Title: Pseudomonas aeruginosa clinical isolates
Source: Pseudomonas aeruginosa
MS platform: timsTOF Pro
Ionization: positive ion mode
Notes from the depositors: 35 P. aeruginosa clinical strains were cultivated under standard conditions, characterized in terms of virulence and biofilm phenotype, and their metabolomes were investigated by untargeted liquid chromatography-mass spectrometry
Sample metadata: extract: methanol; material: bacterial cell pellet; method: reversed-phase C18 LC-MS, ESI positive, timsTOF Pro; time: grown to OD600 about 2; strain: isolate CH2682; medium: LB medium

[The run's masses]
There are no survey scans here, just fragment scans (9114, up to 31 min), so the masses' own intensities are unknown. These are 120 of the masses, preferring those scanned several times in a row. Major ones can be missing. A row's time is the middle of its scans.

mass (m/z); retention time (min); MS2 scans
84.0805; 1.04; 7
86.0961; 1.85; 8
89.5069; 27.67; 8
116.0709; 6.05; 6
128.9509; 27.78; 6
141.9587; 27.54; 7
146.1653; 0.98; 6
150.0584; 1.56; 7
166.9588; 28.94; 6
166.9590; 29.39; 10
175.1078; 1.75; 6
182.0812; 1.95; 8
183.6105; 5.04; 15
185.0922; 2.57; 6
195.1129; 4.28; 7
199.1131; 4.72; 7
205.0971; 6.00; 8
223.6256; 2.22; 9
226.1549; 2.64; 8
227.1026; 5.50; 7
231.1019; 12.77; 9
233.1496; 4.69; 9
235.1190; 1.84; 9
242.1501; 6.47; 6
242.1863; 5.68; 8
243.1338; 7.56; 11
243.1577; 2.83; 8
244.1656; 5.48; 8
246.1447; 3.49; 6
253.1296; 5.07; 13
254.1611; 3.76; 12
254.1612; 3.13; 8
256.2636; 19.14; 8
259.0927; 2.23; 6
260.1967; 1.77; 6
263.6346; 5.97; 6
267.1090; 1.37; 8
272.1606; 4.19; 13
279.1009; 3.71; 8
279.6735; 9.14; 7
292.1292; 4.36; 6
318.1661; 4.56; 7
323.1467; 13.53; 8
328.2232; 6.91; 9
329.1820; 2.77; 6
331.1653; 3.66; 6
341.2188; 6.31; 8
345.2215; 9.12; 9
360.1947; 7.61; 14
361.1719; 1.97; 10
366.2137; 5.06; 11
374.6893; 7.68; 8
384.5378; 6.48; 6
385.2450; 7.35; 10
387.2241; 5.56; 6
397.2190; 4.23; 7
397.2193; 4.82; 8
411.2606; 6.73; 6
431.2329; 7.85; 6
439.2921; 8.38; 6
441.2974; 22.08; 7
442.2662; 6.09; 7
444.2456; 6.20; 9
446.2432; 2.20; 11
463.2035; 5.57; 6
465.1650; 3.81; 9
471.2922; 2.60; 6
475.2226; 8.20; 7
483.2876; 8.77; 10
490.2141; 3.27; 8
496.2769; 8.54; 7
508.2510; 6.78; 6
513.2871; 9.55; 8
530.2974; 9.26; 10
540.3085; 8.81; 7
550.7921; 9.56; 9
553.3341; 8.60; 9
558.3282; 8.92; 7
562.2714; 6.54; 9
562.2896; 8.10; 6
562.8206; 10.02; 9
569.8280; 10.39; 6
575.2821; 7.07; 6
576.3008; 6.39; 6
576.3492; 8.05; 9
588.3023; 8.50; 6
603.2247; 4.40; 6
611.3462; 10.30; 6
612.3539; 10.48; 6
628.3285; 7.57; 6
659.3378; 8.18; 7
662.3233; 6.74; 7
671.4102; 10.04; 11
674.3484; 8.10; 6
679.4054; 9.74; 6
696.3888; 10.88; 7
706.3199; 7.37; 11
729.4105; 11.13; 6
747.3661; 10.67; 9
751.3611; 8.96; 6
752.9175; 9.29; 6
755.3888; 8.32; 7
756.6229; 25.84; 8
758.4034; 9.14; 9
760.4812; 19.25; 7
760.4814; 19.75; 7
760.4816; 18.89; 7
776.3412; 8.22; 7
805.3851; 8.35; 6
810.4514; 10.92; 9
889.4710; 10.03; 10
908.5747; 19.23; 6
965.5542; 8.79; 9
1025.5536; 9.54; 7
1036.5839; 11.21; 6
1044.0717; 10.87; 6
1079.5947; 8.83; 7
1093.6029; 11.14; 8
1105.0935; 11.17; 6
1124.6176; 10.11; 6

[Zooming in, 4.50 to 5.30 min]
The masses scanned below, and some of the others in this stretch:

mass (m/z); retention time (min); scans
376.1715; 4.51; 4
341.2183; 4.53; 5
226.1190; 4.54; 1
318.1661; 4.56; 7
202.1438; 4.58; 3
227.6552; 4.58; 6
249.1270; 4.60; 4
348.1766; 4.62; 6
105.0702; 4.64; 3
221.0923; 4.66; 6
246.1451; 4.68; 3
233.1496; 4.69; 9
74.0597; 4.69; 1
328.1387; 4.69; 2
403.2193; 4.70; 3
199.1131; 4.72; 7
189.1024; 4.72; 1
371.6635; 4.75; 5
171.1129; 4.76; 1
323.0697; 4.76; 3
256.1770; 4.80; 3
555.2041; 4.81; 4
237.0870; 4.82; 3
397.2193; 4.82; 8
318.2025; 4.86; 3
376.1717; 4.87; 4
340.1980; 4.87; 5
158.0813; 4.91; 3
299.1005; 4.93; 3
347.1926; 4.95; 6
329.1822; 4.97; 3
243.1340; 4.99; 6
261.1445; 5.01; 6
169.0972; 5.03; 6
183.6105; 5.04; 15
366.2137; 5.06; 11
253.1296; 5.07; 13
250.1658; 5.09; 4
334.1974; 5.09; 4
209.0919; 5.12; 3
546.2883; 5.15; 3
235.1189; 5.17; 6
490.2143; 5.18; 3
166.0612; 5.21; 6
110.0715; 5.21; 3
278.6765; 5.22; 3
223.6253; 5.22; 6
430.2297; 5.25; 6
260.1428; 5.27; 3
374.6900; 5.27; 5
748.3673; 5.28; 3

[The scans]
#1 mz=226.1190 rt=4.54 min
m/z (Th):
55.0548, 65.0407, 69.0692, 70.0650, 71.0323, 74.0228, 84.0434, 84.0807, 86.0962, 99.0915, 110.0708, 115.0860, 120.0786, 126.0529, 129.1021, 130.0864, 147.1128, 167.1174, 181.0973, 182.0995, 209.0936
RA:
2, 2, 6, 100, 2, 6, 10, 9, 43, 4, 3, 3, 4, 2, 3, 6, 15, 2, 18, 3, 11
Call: Tentative composition C10H16N3O3+. Class: Carboxylic acids and derivatives.
Annotated peaks:
181.0973 = C9H13N2O2+ (loss of CH3NO)
130.0864 = C6H12NO2+ (loss of C4H4N2O)
86.0962 = C5H12N+
84.0807 = C5H10N+
74.0228 = C2H4NO2+
70.0650 = C4H8N+
69.0692 = C5H9+
Ranked candidates for C10H15N3O3 [M+H]+:
5-oxo-N-(pyrrolidine-2-carbonyl)pyrrolidine-2-carboxamide, O=C1CCC(C(=O)NC(=O)C2CCCN2)N1: 0.24
none of these: 0.76

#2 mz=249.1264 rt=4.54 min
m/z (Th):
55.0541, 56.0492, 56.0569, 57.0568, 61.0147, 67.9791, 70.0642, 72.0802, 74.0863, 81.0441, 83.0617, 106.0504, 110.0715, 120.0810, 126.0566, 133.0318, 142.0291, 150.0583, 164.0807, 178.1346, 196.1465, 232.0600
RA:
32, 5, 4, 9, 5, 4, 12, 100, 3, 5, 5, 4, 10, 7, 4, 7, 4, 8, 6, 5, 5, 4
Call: Ion C10H21N2O3S+, likely [M+H]+ of C10H20N2O3S; structure open. Class: Carboxylic acids and derivatives.
Annotated peaks:
150.0583 = C5H12NO2S+ (loss of C5H9NO)
133.0318 = C5H9O2S+
120.0810 = C8H10N+
81.0441 = C4H5N2+
72.0802 = C4H10N+
56.0492 = C3H6N+
55.0541 = C4H7+

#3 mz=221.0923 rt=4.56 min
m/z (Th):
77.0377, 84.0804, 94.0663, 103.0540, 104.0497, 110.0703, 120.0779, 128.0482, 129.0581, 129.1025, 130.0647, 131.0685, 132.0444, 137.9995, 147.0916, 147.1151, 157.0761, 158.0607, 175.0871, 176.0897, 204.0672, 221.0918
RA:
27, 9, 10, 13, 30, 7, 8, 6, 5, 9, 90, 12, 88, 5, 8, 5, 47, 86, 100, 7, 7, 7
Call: Ion C11H13N2O3+, likely [M+H]+ of C11H12N2O3; structure open.
Annotated peaks:
221.0918 = C11H13N2O3+ precursor
175.0871 = C10H11N2O+ (loss of CH2O2)
158.0607 = C10H8NO+ (loss of CH5NO2)
157.0761 = C10H9N2+ (loss of CH2O2 + H2O)
147.0916 = C9H11N2+ (loss of C2H2O3)
132.0444 = C8H6NO+ (loss of C3H7NO2)
130.0647 = C9H8N+ (loss of C2H5NO3)
104.0497 = C7H6N+
103.0540 = C8H7+
84.0804 = C5H10N+
77.0377 = C6H5+
Ranked candidates for C11H12N2O3 [M+H]+:
Oxindolylalanine, NC(CC1C(=O)Nc2ccccc21)C(=O)O: 0.21
2-amino-3-(3-hydroxyindol-3-yl)propanoic acid, NC(CC1(O)C=Nc2ccccc21)C(=O)O: 0.05
2-(3-amino-2-oxo-3,4-dihydro-1H-quinolin-4-yl)acetic acid, NC1C(=O)Nc2ccccc2C1CC(=O)O: 0.04
NC1CC2(O)C(O)c3ccccc3N2C1=O (in silico): 0.03
none of these: 0.67

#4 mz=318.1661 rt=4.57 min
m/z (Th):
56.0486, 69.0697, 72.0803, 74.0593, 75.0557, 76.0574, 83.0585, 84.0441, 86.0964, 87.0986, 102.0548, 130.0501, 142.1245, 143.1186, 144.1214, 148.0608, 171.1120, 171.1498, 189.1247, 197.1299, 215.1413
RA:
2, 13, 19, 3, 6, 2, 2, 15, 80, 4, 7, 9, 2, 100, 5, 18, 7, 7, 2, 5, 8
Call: Ion C13H24N3O6+, likely [M+H]+ of C13H23N3O6; structure open.
Annotated peaks:
171.1498 = C9H19N2O+
171.1120 = C8H15N2O2+
148.0608 = C5H10NO4+
143.1186 = C7H15N2O+
130.0501 = C5H8NO3+
102.0548 = C4H8NO2+
86.0964 = C5H12N+
84.0441 = C4H6NO+
75.0557 = C2H7N2O+
72.0803 = C4H10N+
69.0697 = C5H9+
Ranked candidates for C13H23N3O6 [M+H]+:
Gly-Ile-Glu, CCC(C)C(NC(=O)CN)C(=O)NC(CCC(=O)O)C(=O)O: 0.44
none of these: 0.56

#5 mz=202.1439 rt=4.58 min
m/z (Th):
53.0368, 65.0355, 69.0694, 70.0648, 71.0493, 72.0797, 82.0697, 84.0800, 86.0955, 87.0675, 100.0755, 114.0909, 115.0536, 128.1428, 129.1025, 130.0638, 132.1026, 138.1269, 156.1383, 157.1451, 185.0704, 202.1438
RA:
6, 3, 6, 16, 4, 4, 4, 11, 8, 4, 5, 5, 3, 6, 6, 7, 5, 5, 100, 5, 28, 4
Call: Ion formula C10H20NO3+; adduct and structure open. Class: Carboxylic acids and derivatives.
Annotated peaks:
202.1438 = C10H20NO3+ precursor
156.1383 = C9H18NO+ (loss of CH2O2)
138.1269 = C9H16N+ (loss of CH2O2 + H2O)
132.1026 = C6H14NO2+ (loss of C4H6O)
128.1428 = C8H18N+ (loss of C2H2O3)
114.0909 = C6H12NO+ (loss of C4H8O2)
100.0755 = C5H10NO+
84.0800 = C5H10N+
70.0648 = C4H8N+
69.0694 = C5H9+

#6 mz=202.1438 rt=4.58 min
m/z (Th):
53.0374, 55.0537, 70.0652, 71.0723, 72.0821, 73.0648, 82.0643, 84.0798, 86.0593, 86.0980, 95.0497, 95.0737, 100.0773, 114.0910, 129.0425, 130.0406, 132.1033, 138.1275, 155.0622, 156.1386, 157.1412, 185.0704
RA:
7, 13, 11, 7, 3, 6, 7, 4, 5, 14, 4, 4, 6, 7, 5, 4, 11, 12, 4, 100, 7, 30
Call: Ion C10H20NO3+, likely [M+H]+ of C10H19NO3; structure open.
Annotated peaks:
156.1386 = C9H18NO+ (loss of CH2O2)
138.1275 = C9H16N+ (loss of CH2O2 + H2O)
114.0910 = C6H12NO+ (loss of C4H8O2)
86.0593 = C4H8NO+
82.0643 = C5H8N+
73.0648 = C4H9O+
70.0652 = C4H8N+
55.0537 = C4H7+

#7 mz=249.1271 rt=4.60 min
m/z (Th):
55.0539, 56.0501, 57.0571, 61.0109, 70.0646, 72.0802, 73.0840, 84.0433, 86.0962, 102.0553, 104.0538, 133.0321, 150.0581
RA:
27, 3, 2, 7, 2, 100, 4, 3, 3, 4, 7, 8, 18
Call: Level 3: C10H20N2O3S | [M+H]+ | CSCCC(NC(=O)C(N)C(C)C)C(=O)O or isomer.
Annotated peaks:
150.0581 = C5H12NO2S+ (loss of C5H9NO)
133.0321 = C5H9O2S+
104.0538 = C4H10NS+
102.0553 = C4H8NO2+
86.0962 = C5H12N+
72.0802 = C4H10N+
70.0646 = C4H8N+
56.0501 = C3H6N+
55.0539 = C4H7+

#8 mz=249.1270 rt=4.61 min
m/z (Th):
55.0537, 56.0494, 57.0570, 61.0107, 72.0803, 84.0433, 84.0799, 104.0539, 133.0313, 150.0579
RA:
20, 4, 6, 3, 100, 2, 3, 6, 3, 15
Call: C10H20N2O3S, [M+H]+, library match (level 2). SMILES CSCCC(NC(=O)C(N)C(C)C)C(=O)O.
Annotated peaks:
150.0579 = C5H12NO2S+ (loss of C5H9NO)
133.0313 = C5H9O2S+
104.0539 = C4H10NS+
84.0799 = C5H10N+
72.0803 = C4H10N+ valine immonium
56.0494 = C3H6N+
55.0537 = C4H7+

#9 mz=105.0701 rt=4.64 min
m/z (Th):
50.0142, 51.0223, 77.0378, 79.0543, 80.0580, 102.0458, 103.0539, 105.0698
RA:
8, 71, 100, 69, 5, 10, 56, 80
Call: Ion formula C8H9+; adduct and structure open.
Annotated peaks:
105.0698 = C8H9+ precursor
79.0543 = C6H7+ (loss of C2H2)
77.0378 = C6H5+ (loss of C2H4)
51.0223 = C4H3+ (loss of C4H6)

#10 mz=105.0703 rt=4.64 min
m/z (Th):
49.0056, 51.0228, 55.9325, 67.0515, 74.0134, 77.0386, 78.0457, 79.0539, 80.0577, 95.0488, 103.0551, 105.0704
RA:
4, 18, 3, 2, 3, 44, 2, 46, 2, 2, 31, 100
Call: Ion formula C8H9+; adduct and structure open.
Annotated peaks:
105.0704 = C8H9+ precursor
79.0539 = C6H7+ (loss of C2H2)
77.0386 = C6H5+ (loss of C2H4)
51.0228 = C4H3+ (loss of C4H6)

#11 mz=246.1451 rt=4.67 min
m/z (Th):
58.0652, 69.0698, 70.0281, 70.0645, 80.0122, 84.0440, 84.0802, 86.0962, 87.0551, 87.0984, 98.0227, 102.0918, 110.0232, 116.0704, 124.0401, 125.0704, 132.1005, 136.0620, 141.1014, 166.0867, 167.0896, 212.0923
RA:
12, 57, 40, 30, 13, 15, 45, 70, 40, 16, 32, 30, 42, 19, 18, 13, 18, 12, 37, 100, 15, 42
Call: Ion C10H20N3O4+, likely [M+H]+ of C10H19N3O4; structure open. Class: Carboxylic acids and derivatives.
Annotated peaks:
166.0867 = C9H12NO2+
141.1014 = C7H13N2O+
125.0704 = C6H9N2O+
124.0401 = C6H6NO2+
116.0704 = C5H10NO2+
110.0232 = C5H4NO2+
102.0918 = C5H12NO+
87.0551 = C3H7N2O+
86.0962 = C5H12N+
84.0802 = C5H10N+
84.0440 = C4H6NO+
80.0122 = C4H2NO+
70.0645 = C4H8N+
70.0281 = C3H4NO+
69.0698 = C5H9+
58.0652 = C3H8N+

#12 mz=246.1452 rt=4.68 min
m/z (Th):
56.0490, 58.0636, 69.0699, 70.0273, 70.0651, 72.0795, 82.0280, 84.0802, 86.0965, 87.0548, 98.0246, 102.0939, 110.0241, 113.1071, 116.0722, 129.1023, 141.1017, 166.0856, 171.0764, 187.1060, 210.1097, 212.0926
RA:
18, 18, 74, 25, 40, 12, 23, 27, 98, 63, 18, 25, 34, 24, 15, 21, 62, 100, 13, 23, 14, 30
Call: Ion C10H20N3O4+, likely [M+H]+ of C10H19N3O4; structure open. Class: Carboxylic acids and derivatives.
Annotated peaks:
171.0764 = C7H11N2O3+ (loss of C3H9NO)
166.0856 = C9H12NO2+
141.1017 = C7H13N2O+
129.1023 = C6H13N2O+
113.1071 = C6H13N2+
110.0241 = C5H4NO2+
98.0246 = C4H4NO2+
87.0548 = C3H7N2O+
86.0965 = C5H12N+
84.0802 = C5H10N+
82.0280 = C4H4NO+
70.0651 = C4H8N+
69.0699 = C5H9+
56.0490 = C3H6N+
Ranked candidates for C10H19N3O4 [M+H]+:
Asparaginyl-Isoleucine, CCC(C)C(NC(=O)C(N)CC(N)=O)C(=O)O: 0.08
Asn-Leu, CC(C)CC(NC(=O)C(N)CC(N)=O)C(=O)O: 0.06
none of these: 0.86

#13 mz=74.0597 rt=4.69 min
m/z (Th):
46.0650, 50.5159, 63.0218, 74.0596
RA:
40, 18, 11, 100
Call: Ion formula C3H8NO+; adduct and structure open. May be an in-source fragment.
Annotated peaks:
74.0596 = C3H8NO+ precursor
46.0650 = C2H8N+ (loss of CO)

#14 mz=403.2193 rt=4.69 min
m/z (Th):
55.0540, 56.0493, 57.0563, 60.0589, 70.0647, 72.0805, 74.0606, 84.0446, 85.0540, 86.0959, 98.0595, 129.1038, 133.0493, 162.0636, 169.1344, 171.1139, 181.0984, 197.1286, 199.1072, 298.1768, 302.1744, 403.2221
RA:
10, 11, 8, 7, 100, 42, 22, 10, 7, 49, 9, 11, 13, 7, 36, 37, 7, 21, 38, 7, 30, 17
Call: Ion C17H31N4O7+, likely [M+H]+ of C17H30N4O7; structure open. Class: Polypeptides.
Annotated peaks:
403.2221 = C17H31N4O7+ precursor
302.1744 = C16H22N4O2+•
298.1768 = C14H24N3O4+
199.1072 = C9H15N2O3+
197.1286 = C10H17N2O2+
171.1139 = C8H15N2O2+
169.1344 = C9H17N2O+
133.0493 = C5H9O4+
98.0595 = C5H8NO+
86.0959 = C5H12N+
84.0446 = C4H6NO+
74.0606 = C3H8NO+
72.0805 = C4H10N+
70.0647 = C4H8N+
56.0493 = C3H6N+
55.0540 = C4H7+
Ranked candidates for C17H30N4O7 [M+H]+:
CC(C)C(NC(=O)C1CCCN1C(=O)C(N)C(C)O)C(=O)NC(CO)C(=O)O (in silico): 0.19
none of these: 0.81

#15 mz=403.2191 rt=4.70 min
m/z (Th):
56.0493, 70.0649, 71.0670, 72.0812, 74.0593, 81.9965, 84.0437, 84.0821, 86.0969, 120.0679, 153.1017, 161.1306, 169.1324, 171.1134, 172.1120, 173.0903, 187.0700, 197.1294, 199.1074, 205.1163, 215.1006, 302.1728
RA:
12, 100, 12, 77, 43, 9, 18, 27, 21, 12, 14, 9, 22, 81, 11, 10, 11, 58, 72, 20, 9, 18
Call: Ion C17H31N4O7+, likely [M+H]+ of C17H30N4O7; structure open. Class: Polypeptides.
Annotated peaks:
199.1074 = C9H15N2O3+
197.1294 = C10H17N2O2+
172.1120 = C12H14N+
171.1134 = C8H15N2O2+
153.1017 = C8H13N2O+
120.0679 = C7H8N2+•
86.0969 = C5H12N+
84.0437 = C4H6NO+
74.0593 = C3H8NO+
72.0812 = C4H10N+
70.0649 = C4H8N+
56.0493 = C3H6N+
Ranked candidates for C17H30N4O7 [M+H]+:
CC(C)C(NC(=O)C1CCCN1C(=O)C(N)C(C)O)C(=O)NC(CO)C(=O)O (in silico): 0.19
none of these: 0.81

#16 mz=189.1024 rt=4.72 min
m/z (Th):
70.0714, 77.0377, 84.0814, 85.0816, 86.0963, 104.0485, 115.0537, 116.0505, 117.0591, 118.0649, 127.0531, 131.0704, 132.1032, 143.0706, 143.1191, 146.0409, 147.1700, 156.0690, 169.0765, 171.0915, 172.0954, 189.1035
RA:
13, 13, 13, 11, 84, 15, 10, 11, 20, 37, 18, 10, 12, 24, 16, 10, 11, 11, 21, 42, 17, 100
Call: Ion C11H13N2O+, likely [M+H]+ of C11H12N2O; structure open.

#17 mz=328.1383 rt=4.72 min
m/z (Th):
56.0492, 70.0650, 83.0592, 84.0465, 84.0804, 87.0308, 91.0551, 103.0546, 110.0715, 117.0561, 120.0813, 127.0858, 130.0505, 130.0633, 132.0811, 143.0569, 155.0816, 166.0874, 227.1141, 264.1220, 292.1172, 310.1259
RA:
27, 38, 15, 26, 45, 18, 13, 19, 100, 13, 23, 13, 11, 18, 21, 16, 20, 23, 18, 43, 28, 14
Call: Tentative composition C15H22NO7+. A better scan would help confirm this.

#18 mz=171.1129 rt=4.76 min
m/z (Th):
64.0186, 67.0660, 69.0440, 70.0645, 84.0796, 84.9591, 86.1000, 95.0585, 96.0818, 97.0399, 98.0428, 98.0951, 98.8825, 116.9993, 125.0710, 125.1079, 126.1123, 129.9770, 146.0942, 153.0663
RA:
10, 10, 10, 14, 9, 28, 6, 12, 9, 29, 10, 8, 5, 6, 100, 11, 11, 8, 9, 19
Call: Ion C8H15N2O2+, likely [M+H]+ of C8H14N2O2; structure open.
Annotated peaks:
125.1079 = C7H13N2+ (loss of CH2O2)
125.0710 = C6H9N2O+ (loss of C2H6O)
97.0399 = C4H5N2O+ (loss of C4H10O)
96.0818 = C6H10N+ (loss of C2H5NO2)
70.0645 = C4H8N+
69.0440 = C3H5N2+
64.0186 = C4H2N+
Ranked candidates for C8H14N2O2 [M+H]+:
2-cyano-N-(3-ethoxypropyl)acetamide, CCOCCCNC(=O)CC#N: 0.07
CCOC(=O)N1C=CN(C)CC1 (in silico): 0.03
none of these: 0.90

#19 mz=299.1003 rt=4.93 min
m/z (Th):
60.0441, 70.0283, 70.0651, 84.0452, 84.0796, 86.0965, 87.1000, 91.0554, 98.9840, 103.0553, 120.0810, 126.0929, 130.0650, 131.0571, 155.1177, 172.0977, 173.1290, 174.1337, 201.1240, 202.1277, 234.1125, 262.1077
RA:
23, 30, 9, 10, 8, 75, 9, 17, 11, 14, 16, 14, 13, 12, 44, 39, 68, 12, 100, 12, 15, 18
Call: Ion C9H20N2O7P+, likely [M+H]+ of C9H19N2O7P; structure open. Class: Carboxylic acids and derivatives.
Annotated peaks:
201.1240 = C9H17N2O3+ (loss of H3PO4)
173.1290 = C8H17N2O2+
172.0977 = C8H14NO3+
155.1177 = C8H15N2O+
130.0650 = C9H8N+
120.0810 = C8H10N+
98.9840 = H4O4P+
86.0965 = C5H12N+
84.0452 = C4H6NO+
70.0651 = C4H8N+
70.0283 = C3H4NO+
60.0441 = C2H6NO+
Ranked candidates for C9H19N2O7P [M+H]+:
CC(C)CC(NC(=O)C(N)COP(=O)(O)O)C(=O)O (in silico): 0.07
CCC(C)C(NC(=O)C(N)COP(=O)(O)O)C(=O)O (in silico): 0.04
none of these: 0.89

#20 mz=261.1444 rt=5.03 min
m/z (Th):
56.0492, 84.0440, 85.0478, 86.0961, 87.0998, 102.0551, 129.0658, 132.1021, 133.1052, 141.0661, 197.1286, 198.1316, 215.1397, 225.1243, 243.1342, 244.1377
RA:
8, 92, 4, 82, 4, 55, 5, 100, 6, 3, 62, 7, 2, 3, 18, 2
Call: [M+H]+ of C11H20N2O5; a weak lead is Glu-Leu, CC(C)CC(NC(=O)C(N)CCC(=O)O)C(=O)O or something close to it. Class: Carboxylic acids and derivatives.
Annotated peaks:
243.1342 = C11H19N2O4+ (loss of H2O)
197.1286 = C10H17N2O2+ (loss of CH2O2 + H2O)
132.1021 = C6H14NO2+
129.0658 = C5H9N2O2+
102.0551 = C4H8NO2+
86.0961 = C5H12N+
84.0440 = C4H6NO+
56.0492 = C3H6N+
Ranked candidates for C11H20N2O5 [M+H]+:
Glu-Leu, CC(C)CC(NC(=O)C(N)CCC(=O)O)C(=O)O: 0.49
glutamylisoleucine, CCC(C)C(NC(=O)C(N)CCC(=O)O)C(=O)O: 0.04
none of these: 0.47

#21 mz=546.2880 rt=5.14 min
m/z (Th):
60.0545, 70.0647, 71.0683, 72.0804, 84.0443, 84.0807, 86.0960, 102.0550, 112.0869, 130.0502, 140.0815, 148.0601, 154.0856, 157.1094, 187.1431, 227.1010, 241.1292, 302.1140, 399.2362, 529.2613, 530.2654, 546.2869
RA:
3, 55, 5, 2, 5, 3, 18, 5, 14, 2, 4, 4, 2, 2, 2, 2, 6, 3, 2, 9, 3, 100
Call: Ion formula C22H40N7O9+; adduct and structure open.
Annotated peaks:
546.2869 = C22H40N7O9+ precursor
529.2613 = C22H37N6O9+ (loss of NH3)
157.1094 = C6H13N4O+
148.0601 = C5H10NO4+
140.0815 = C6H10N3O+
130.0502 = C5H8NO3+
112.0869 = C5H10N3+
102.0550 = C4H8NO2+
86.0960 = C5H12N+
84.0807 = C5H10N+
84.0443 = C4H6NO+
70.0647 = C4H8N+

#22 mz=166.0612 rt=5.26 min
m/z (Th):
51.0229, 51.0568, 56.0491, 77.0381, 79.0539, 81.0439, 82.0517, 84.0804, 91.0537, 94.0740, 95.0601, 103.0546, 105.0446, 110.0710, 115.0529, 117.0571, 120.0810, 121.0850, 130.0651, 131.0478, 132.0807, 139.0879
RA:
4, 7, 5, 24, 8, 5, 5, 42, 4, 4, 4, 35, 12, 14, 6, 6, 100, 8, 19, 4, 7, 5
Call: Low-mass fragments fit 130.0651 C9H8N+, 110.0710 C5H8N3+, 105.0446 C6H5N2+, 103.0546 C8H7+, 84.0804 C5H10N+, 77.0381 C6H5+. Often a marker: 130.0651 (indole methylene), 84.0804 (lysine or pipecolate immonium); isomers are possible. No confident formula. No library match.

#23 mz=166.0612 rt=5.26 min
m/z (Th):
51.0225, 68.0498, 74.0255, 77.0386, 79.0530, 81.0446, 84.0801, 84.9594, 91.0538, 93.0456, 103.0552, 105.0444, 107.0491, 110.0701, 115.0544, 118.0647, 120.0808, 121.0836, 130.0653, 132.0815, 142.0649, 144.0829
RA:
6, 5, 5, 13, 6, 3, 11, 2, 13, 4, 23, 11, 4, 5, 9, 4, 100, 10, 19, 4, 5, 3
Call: Low-mass fragments fit 142.0649 C10H8N+, 130.0653 C9H8N+, 115.0544 C9H7+, 105.0444 C6H5N2+, 91.0538 C7H7+, 77.0386 C6H5+, 51.0225 C4H3+. Often a marker: 130.0653 (indole methylene); isomers are possible. No confident formula. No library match.

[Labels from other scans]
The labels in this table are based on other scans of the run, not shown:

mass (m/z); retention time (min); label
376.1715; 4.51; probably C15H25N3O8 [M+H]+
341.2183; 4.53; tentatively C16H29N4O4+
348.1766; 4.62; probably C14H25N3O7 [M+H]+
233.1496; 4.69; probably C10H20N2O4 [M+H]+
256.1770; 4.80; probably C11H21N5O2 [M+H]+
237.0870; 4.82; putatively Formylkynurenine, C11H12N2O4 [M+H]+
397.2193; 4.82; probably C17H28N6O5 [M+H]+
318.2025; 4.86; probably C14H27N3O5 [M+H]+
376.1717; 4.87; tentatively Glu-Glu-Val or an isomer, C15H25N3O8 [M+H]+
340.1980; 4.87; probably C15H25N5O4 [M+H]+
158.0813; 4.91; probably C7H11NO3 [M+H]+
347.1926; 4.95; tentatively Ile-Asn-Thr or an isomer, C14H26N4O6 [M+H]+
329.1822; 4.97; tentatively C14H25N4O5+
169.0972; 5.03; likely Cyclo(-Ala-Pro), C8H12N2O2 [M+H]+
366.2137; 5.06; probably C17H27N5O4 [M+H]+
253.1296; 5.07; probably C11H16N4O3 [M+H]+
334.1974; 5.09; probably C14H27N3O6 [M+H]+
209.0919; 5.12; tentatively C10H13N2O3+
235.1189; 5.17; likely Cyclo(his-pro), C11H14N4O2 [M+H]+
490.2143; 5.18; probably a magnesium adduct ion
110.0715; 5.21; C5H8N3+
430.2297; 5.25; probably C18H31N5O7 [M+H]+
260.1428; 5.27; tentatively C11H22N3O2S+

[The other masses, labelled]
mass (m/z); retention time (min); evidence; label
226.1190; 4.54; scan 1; tentatively C10H16N3O3+
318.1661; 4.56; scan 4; probably C13H23N3O6 [M+H]+
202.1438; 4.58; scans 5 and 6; probably C10H19NO3 [M+H]+
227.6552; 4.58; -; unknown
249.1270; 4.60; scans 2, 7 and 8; putatively CSCCC(NC(=O)C(N)C(C)C)C(=O)O, C10H20N2O3S [M+H]+
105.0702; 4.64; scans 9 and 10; C8H9+
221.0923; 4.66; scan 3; probably C11H12N2O3 [M+H]+
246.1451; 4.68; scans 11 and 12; probably C10H19N3O4 [M+H]+
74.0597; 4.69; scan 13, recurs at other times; probably C3H8NO+ (perhaps background, or a peak's tail)
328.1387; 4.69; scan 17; tentatively C15H22NO7+
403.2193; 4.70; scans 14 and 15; probably C17H30N4O7 [M+H]+
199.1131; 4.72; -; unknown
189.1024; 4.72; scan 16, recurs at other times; probably C11H12N2O [M+H]+ (perhaps background, or a peak's tail)
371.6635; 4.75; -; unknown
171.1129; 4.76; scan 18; probably C8H14N2O2 [M+H]+
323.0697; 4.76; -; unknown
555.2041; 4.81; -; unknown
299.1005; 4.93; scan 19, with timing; probably C9H19N2O7P [M+H]+, though it may just be [M+K]+ of the molecule that gives 261.1445 (tentatively Glu-Leu or an isomer)
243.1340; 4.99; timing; probably [M+H-H2O]+ of the molecule that gives 261.1445 (tentatively Glu-Leu or an isomer)
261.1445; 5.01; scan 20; tentatively Glu-Leu or an isomer, C11H20N2O5 [M+H]+
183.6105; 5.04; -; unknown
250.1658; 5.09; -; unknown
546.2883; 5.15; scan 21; C22H40N7O9+
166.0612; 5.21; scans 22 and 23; unknown
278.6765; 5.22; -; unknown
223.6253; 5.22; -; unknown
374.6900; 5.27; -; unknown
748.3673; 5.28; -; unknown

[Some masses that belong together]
- At 5.01 min, 2 masses probably come from one molecule, tentatively Glu-Leu or an isomer (C11H20N2O5): 261.1445 [M+H]+ and 243.1340 [M+H-H2O]+.